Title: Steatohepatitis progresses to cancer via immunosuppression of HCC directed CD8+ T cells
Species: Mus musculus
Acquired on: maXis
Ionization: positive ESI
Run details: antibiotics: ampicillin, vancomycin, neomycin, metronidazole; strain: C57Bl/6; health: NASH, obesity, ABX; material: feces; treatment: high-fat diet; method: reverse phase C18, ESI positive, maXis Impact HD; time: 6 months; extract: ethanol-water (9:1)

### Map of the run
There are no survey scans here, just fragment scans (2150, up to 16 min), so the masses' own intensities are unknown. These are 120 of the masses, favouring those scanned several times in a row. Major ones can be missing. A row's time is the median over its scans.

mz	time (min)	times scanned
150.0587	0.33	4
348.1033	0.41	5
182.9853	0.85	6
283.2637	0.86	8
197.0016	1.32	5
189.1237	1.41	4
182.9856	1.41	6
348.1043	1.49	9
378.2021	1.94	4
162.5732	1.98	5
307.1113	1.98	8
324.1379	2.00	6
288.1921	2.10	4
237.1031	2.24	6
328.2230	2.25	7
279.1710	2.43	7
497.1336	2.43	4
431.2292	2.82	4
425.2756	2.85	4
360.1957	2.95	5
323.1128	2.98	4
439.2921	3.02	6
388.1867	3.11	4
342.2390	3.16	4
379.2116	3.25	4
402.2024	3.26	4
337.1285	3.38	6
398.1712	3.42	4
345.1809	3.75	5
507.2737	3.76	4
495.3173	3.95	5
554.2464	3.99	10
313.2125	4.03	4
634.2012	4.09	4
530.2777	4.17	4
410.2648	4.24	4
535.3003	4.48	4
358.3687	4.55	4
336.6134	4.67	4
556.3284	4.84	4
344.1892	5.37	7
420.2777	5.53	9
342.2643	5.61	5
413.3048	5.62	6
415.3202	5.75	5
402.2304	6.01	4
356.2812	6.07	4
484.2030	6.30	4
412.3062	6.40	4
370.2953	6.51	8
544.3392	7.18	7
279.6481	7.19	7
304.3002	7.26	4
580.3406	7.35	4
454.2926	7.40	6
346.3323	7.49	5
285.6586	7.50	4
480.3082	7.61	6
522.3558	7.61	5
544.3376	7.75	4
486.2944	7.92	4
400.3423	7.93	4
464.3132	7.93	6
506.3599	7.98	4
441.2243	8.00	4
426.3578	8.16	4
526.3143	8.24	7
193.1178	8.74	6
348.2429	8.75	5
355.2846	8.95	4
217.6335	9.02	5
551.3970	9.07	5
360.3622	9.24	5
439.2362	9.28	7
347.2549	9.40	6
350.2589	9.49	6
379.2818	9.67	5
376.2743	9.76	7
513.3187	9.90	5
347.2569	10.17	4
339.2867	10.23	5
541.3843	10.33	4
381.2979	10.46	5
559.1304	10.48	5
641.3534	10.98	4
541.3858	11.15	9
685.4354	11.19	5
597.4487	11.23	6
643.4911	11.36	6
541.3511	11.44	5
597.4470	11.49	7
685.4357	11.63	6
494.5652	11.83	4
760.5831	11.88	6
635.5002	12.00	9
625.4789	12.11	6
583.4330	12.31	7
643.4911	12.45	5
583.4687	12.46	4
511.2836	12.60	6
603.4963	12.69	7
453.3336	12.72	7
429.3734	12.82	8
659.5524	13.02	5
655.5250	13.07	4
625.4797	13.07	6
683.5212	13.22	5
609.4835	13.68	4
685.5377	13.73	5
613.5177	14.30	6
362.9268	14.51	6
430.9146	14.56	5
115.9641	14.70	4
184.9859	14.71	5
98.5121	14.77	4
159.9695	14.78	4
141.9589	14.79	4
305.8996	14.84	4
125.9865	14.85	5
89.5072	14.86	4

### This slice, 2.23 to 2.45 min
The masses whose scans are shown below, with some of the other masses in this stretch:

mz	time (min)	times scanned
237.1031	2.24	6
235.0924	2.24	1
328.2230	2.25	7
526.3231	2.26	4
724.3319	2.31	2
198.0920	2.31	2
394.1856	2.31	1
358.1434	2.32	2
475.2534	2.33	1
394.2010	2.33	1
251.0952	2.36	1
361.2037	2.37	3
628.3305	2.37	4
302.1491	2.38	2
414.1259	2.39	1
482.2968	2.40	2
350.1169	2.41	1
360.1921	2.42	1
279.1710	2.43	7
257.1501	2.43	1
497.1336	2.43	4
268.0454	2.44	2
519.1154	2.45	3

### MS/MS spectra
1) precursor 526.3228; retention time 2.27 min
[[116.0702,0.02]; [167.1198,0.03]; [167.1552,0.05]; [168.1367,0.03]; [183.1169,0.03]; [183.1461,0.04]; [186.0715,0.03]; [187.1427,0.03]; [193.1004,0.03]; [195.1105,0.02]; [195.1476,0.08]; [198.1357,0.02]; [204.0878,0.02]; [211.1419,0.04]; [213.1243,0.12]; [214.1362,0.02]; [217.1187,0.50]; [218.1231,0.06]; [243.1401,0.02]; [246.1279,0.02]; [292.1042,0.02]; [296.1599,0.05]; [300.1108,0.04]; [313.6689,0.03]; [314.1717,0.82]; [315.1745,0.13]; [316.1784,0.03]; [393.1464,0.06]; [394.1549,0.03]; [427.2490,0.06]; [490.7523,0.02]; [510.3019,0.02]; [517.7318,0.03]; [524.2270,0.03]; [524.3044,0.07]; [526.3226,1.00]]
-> C25H44N5O7+; most likely C25H43N5O7 as [M+H]+. No structure assigned. Likely class: Polypeptides.
Peak assignments:
- 167.1552 C10H19N2+
- 213.1243 C10H17N2O3+
- 217.1187 C9H17N2O4+
- 296.1599 C14H22N3O4+
- 300.1108 C13H18NO7+
- 314.1717 C14H24N3O5+
- 526.3226 precursor
Candidates for C25H43N5O7 [M+H]+, with the chance of each:
- CCC(C)C(NC(=O)C(N)C(C)C)C(=O)N1CCCC1C(=O)N1CCCC1C(=O)NC(C(=O)O)C(C)O (in silico) 0.10
- CC(C)CC(NC(=O)C(N)C(C)C)C(=O)N1CCCC1C(=O)N1CCCC1C(=O)NC(C(=O)O)C(C)O (in silico) 0.07
- something else 0.83

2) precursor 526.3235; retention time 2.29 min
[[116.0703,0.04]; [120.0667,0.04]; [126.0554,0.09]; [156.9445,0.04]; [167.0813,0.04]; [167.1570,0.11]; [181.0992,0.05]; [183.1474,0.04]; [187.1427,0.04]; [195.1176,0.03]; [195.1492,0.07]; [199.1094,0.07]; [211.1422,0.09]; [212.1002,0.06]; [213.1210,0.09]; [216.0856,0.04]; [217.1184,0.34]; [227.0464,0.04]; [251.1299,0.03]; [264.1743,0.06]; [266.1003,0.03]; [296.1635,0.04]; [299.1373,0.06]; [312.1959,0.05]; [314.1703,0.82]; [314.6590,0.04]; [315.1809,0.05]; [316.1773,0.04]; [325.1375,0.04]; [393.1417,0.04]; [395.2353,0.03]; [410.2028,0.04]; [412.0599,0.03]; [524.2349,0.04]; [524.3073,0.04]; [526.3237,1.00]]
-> C25H44N5O7+; most likely C25H43N5O7 as [M+H]+. No structure assigned. Likely class: Polypeptides. This scan alone may not settle the call.
Peak assignments:
- 116.0703 C5H10NO2+
- 120.0667 C4H10NO3+
- 126.0554 C6H8NO2+
- 167.0813 C8H11N2O2+
- 181.0992 C14H13+
- 195.1176 C15H15+
- 195.1492 C11H19N2O+
- 199.1094 C9H15N2O3+
- 217.1184 C9H17N2O4+
- 227.0464 C12H7N2O3+
- 264.1743 C19H22N+
- 296.1635 C14H22N3O4+
- 299.1373 C12H19N4O5+
- 315.1809 C16H27O6+
- 325.1375 C15H21N2O6+
- 395.2353 C24H31N2O3+
- 410.2028 C18H28N5O6+
- 526.3237 precursor
Candidates for C25H43N5O7 [M+H]+, with the chance of each:
- CCC(C)C(NC(=O)C(N)C(C)C)C(=O)N1CCCC1C(=O)N1CCCC1C(=O)NC(C(=O)O)C(C)O (in silico) 0.09
- CC(C)CC(NC(=O)C(N)C(C)C)C(=O)N1CCCC1C(=O)N1CCCC1C(=O)NC(C(=O)O)C(C)O (in silico) 0.06
- something else 0.85

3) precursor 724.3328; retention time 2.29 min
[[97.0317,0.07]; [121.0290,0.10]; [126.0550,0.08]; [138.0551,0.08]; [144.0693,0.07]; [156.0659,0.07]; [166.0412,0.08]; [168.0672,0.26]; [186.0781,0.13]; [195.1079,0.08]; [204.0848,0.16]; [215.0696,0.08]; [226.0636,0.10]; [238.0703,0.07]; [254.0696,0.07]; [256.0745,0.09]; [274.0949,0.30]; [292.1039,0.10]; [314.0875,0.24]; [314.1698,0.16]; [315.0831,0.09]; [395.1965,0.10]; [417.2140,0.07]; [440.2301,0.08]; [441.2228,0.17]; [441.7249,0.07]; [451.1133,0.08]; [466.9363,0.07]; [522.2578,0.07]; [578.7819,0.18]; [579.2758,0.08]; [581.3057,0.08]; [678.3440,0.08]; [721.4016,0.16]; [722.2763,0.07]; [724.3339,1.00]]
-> Candidate ion formulas, none certain: C39H50NO12+, score 0.13. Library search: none.

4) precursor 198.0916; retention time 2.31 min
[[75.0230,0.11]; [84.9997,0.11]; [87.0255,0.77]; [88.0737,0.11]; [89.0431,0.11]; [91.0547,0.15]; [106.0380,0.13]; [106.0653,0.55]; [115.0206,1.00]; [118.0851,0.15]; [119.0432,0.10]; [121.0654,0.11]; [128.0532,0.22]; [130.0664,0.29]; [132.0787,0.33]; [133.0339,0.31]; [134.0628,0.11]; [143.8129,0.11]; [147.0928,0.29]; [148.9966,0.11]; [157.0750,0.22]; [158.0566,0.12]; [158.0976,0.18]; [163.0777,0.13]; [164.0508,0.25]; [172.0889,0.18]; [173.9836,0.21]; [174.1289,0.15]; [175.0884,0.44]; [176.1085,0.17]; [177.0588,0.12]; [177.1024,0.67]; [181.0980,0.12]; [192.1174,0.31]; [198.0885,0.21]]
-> By mass alone: 118.0851 C5H12NO2+, 91.0547 C7H7+. No confident formula. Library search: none.

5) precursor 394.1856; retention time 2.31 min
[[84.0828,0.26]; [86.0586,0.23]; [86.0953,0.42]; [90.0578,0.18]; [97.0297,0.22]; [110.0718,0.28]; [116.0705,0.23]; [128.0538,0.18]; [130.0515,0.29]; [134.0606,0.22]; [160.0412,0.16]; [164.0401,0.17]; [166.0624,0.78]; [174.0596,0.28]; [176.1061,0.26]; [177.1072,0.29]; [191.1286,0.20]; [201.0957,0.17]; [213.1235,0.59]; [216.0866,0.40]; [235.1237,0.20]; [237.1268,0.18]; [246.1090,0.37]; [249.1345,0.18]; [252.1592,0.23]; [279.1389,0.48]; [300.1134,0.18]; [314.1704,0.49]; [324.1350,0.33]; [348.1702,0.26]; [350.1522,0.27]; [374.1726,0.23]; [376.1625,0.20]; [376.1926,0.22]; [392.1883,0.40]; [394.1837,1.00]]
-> By mass alone: 116.0705 C5H10NO2+, 97.0297 C5H5O2+, 86.0953 C5H12N+, 86.0586 C4H8NO+. No confident formula. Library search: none.

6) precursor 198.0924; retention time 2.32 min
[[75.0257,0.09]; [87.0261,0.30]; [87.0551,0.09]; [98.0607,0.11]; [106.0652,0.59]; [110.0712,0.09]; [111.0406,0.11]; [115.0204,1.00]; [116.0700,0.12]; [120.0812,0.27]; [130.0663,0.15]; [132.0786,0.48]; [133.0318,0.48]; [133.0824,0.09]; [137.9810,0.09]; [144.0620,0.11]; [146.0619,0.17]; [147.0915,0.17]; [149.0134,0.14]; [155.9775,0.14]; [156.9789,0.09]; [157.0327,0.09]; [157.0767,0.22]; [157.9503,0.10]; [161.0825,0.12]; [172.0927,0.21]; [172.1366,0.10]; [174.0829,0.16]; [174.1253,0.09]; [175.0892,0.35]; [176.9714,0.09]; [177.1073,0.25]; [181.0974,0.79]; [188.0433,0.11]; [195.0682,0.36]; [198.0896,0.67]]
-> Losses from the precursor: 3 H2O to 144.0620. By mass alone: 120.0812 C8H10N+. No confident formula. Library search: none.

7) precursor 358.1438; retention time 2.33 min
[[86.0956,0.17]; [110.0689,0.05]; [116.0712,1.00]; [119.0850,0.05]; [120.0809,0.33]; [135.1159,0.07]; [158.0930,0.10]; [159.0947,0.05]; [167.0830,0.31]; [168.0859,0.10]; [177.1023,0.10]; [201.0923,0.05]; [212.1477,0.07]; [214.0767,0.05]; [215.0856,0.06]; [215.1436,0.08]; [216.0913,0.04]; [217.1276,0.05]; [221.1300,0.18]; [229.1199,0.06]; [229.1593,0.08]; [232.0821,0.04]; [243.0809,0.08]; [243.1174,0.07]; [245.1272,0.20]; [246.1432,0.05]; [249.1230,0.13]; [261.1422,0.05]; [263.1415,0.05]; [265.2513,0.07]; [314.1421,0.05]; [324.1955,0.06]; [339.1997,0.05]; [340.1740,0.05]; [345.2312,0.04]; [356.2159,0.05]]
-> C15H24N3O5S+; most likely C15H23N3O5S as [M+H]+. No structure assigned. This scan alone may not settle the call.
Peak assignments:
- 86.0956 C5H12N+
- 116.0712 C5H10NO2+
- 119.0850 C9H11+
- 120.0809 C8H10N+
- 135.1159 C10H15+
- 158.0930 C6H12N3O2+
- 159.0947 C7H15N2S+
- 177.1023 C10H13N2O+
- 212.1477 C12H22NS+
- 215.0856 C9H15N2O2S+
- 217.1276 C11H21O2S+
- 229.1199 C10H17N2O4+
- 243.0809 C10H15N2O3S+
- 243.1174 C11H19N2O2S+
- 245.1272 C14H17N2O2+
- 246.1432 C10H20N3O4+
- 249.1230 C13H17N2O3+
- 261.1422 C11H21N2O5+ (loss of C4H3NS)
Candidates, with the chance of each:
- CSCCC(NC(=O)C1CCC(=O)N1)C(=O)N1CCCC1C(=O)O as [M+H]+ (in silico) 0.15
- Glu-Met-Pro, CSCCC(NC(=O)C(N)CCC(=O)O)C(=O)N1CCCC1C(=O)O as [M+H-H2O]+ 0.03
- something else 0.82

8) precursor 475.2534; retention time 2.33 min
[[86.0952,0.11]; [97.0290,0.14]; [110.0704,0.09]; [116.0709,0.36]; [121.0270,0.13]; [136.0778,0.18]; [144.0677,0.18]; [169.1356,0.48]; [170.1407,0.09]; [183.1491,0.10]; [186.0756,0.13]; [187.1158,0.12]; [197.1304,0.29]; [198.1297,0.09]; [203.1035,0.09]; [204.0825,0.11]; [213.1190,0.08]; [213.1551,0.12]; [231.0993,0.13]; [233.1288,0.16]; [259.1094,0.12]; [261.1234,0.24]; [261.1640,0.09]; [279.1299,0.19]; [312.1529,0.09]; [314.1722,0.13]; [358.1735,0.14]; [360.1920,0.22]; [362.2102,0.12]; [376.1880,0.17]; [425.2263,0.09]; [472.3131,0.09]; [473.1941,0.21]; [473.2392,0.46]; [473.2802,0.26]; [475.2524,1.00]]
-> C24H35N4O6+; most likely C24H34N4O6 as [M+H]+. No structure assigned. This scan alone may not settle the call.
Peak assignments:
- 86.0952 C5H12N+
- 97.0290 C5H5O2+
- 110.0704 C5H8N3+
- 116.0709 C5H10NO2+
- 183.1491 C10H19N2O+
- 186.0756 C8H12NO4+
- 198.1297 C14H16N+
- 203.1035 C8H15N2O4+
- 204.0825 C15H10N+
- 213.1190 C5H17N4O5+
- 233.1288 C13H17N2O2+
- 261.1234 C14H17N2O3+
- 261.1640 C20H21+
- 279.1299 C9H19N4O6+
- 312.1529 C14H22N3O5+
- 358.1735 C19H24N3O4+
- 360.1920 C19H26N3O4+
- 376.1880 C19H26N3O5+ (loss of C5H9NO)
- 475.2524 precursor
Candidates for C24H34N4O6 [M+H]+, with the chance of each:
- CC(C)C(N)C(=O)N1CCCC1C(=O)NC(Cc1ccc(O)cc1)C(=O)N1CCCC1C(=O)O (in silico) 0.07
- CC(C)C(NC(=O)C1CCCN1C(=O)C(N)Cc1ccc(O)cc1)C(=O)N1CCCC1C(=O)O (in silico) 0.03
- CC(C)C(NC(=O)C1CCCN1)C(=O)NC(Cc1ccc(O)cc1)C(=O)N1CCCC1C(=O)O (in silico) 0.03
- something else 0.87

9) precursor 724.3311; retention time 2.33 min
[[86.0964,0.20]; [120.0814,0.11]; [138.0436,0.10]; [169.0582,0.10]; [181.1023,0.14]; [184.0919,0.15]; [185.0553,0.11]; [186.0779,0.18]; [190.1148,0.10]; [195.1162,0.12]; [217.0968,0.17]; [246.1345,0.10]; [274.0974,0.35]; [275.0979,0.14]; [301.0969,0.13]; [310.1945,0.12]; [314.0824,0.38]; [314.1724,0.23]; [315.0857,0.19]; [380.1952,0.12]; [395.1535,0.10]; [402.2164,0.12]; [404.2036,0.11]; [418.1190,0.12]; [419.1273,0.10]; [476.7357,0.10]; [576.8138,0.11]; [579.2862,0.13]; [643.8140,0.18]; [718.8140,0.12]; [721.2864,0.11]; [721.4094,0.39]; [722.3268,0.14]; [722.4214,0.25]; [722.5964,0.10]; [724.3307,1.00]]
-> By mass alone: 120.0814 C8H10N+, 86.0964 C5H12N+. No confident formula. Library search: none.

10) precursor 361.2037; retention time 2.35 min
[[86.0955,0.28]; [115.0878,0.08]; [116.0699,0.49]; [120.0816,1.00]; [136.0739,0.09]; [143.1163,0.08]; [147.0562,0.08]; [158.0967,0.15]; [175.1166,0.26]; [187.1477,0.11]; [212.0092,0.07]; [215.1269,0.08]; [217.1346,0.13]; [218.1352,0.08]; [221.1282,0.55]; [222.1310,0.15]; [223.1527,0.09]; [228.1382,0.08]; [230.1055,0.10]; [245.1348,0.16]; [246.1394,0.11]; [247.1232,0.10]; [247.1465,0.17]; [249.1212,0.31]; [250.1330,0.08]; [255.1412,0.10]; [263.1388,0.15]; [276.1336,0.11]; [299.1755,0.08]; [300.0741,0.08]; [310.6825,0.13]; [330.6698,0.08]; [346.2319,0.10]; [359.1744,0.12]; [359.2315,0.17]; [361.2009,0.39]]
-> By mass alone: 158.0967 C11H12N+, 116.0699 C5H10NO2+, 115.0878 C5H11N2O+, 86.0955 C5H12N+. No confident formula. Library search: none.

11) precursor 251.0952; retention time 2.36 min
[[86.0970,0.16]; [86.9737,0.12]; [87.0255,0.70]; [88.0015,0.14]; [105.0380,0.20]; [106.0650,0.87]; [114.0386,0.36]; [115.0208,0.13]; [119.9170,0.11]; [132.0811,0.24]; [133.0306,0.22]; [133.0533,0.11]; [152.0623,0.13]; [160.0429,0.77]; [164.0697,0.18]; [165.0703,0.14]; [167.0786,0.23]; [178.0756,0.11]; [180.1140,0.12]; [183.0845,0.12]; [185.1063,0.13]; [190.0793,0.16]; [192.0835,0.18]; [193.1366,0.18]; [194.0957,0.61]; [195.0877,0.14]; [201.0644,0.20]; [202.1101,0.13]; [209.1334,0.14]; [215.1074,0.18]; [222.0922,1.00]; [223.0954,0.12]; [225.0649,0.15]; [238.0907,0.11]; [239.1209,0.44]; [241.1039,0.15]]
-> Losses from the precursor: C6H10O4 to 105.0380. By mass alone: 132.0811 C9H10N+, 86.0970 C5H12N+. Candidate ion formulas, none certain: C11H15N4OS+, score 0.23. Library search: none.

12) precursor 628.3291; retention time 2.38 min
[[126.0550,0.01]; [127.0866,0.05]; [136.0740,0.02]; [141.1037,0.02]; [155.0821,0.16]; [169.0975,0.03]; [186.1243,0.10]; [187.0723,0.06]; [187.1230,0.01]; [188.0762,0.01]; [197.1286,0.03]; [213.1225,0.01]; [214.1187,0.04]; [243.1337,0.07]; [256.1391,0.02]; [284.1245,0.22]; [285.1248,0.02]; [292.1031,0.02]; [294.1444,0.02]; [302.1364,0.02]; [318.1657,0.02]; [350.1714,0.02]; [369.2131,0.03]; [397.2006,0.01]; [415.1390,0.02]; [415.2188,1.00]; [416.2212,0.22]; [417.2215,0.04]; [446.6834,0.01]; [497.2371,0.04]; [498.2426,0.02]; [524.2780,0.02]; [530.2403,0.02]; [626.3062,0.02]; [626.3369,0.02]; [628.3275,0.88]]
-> C27H46N7O10+; most likely C27H45N7O10 as [M+H]+. No structure assigned.
Peak assignments:
- 127.0866 C6H11N2O+
- 155.0821 C7H11N2O2+
- 186.1243 C8H16N3O2+
- 214.1187 C9H16N3O3+
- 628.3275 precursor
Candidates for C27H45N7O10 [M+H]+, with the chance of each:
- CCC(C)C(NC(=O)C(CCC(=O)O)NC(=O)CNC(=O)C1CCCN1C(=O)C(NC(=O)C(N)CC(N)=O)C(C)C)C(=O)O (in silico) 0.08
- CC(C)CC(NC(=O)C(CCC(=O)O)NC(=O)CNC(=O)C1CCCN1C(=O)C(NC(=O)C(N)CC(N)=O)C(C)C)C(=O)O (in silico) 0.03
- something else 0.89

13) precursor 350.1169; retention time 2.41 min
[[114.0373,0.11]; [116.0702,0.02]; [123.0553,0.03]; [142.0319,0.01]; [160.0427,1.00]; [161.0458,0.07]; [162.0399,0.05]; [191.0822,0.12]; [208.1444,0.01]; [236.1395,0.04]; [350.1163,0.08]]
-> C16H20N3O4S+; most likely C16H19N3O4S as [M+H]+. No structure assigned.
Peak assignments:
- 114.0373 C5H8NS+
- 160.0427 C6H10NO2S+
- 191.0822 C10H11N2O2+
- 350.1163 precursor

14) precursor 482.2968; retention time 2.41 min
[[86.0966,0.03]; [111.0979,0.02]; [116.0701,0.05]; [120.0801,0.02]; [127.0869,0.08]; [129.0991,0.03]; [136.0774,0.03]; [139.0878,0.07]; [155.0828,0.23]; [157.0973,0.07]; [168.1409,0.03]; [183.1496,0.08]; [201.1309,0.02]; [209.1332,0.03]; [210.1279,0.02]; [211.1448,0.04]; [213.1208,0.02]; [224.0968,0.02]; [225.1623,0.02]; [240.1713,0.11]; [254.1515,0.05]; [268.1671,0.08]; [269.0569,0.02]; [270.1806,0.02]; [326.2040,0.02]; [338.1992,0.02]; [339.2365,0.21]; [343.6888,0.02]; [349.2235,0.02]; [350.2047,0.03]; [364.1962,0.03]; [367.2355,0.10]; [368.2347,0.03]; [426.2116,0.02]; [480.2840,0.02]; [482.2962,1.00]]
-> C23H40N5O6+; most likely C23H39N5O6 as [M+H]+. No structure assigned. Likely class: Polypeptides.
Peak assignments:
- 86.0966 C5H12N+
- 116.0701 C5H10NO2+
- 120.0801 C8H10N+
- 127.0869 C6H11N2O+
- 139.0878 C7H11N2O+
- 155.0828 C7H11N2O2+
- 157.0973 C7H13N2O2+
- 183.1496 C10H19N2O+
- 209.1332 C16H17+
- 210.1279 C15H16N+
- 211.1448 C11H19N2O2+
- 213.1208 C5H17N4O5+
- 224.0968 C5H14N5O5+
- 225.1623 C17H21+
- 240.1713 C12H22N3O2+
- 268.1671 C13H22N3O3+
- 270.1806 C13H24N3O3+
- 349.2235 C18H29N4O3+
- 364.1962 C17H26N5O4+
- 367.2355 C18H31N4O4+
- 368.2347 C22H30N3O2+
- 482.2962 precursor

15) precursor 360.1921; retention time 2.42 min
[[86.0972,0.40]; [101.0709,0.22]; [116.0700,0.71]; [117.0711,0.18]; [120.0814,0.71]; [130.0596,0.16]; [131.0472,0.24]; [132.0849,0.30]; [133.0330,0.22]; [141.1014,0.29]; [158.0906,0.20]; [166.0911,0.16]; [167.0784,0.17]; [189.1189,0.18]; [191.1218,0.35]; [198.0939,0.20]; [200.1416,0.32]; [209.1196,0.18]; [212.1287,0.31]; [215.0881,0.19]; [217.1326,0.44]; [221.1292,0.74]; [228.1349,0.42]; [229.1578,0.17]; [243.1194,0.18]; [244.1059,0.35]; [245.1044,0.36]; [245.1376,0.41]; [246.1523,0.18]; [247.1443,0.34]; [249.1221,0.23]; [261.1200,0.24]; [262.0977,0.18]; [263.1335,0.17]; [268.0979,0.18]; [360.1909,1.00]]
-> Tentatively Pro-Phe-Pro, O=C(NC(Cc1ccccc1)C(=O)N1CCCC1C(=O)O)C1CCCN1 or a related isomer (C19H25N3O4, [M+H]+). This scan alone may not settle the call.
Peak assignments:
- 86.0972 C5H12N+
- 101.0709 C4H9N2O+
- 116.0700 C5H10NO2+
- 120.0814 C8H10N+
- 130.0596 C4H8N3O2+
- 141.1014 C7H13N2O+
- 158.0906 C6H12N3O2+
- 200.1416 C14H18N+
- 212.1287 C11H18NO3+
- 217.1326 C13H17N2O+
- 221.1292 C12H17N2O2+
- 228.1349 C10H18N3O3+
- 229.1578 C16H21O+
- 244.1059 C13H14N3O2+
- 247.1443 C14H19N2O2+
- 249.1221 C13H17N2O3+
- 262.0977 C16H12N3O+
- 268.0979 C16H14NO3+
- 360.1909 precursor
Candidates for C19H25N3O4 [M+H]+, with the chance of each:
- Pro-Phe-Pro, O=C(NC(Cc1ccccc1)C(=O)N1CCCC1C(=O)O)C1CCCN1 0.32
- something else 0.68

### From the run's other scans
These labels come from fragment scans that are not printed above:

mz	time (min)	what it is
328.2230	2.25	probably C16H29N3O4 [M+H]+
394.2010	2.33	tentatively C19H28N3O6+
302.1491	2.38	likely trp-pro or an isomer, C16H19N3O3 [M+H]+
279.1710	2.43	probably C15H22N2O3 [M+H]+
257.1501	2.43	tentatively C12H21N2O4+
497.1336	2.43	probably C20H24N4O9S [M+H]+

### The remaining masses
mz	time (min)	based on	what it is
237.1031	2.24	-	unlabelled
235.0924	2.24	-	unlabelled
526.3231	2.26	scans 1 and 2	probably C25H43N5O7 [M+H]+
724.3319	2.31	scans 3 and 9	unlabelled
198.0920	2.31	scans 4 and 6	unlabelled
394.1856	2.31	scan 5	unlabelled
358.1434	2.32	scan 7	probably C15H23N3O5S [M+H]+
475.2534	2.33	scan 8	probably C24H34N4O6 [M+H]+
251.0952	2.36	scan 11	unlabelled
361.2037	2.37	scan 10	unlabelled
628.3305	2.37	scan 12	probably C27H45N7O10 [M+H]+
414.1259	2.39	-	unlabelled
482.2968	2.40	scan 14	probably C23H39N5O6 [M+H]+
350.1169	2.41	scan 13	probably C16H19N3O4S [M+H]+
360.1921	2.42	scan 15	tentatively Pro-Phe-Pro or an isomer, C19H25N3O4 [M+H]+
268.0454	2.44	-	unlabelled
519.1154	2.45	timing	probably [M+Na]+ of the molecule that gives 497.1336 (C20H24N4O9S)

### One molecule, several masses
- At 2.43 min, 2 masses probably come from one molecule, C20H24N4O9S: 497.1336 [M+H]+ and 519.1154 [M+Na]+.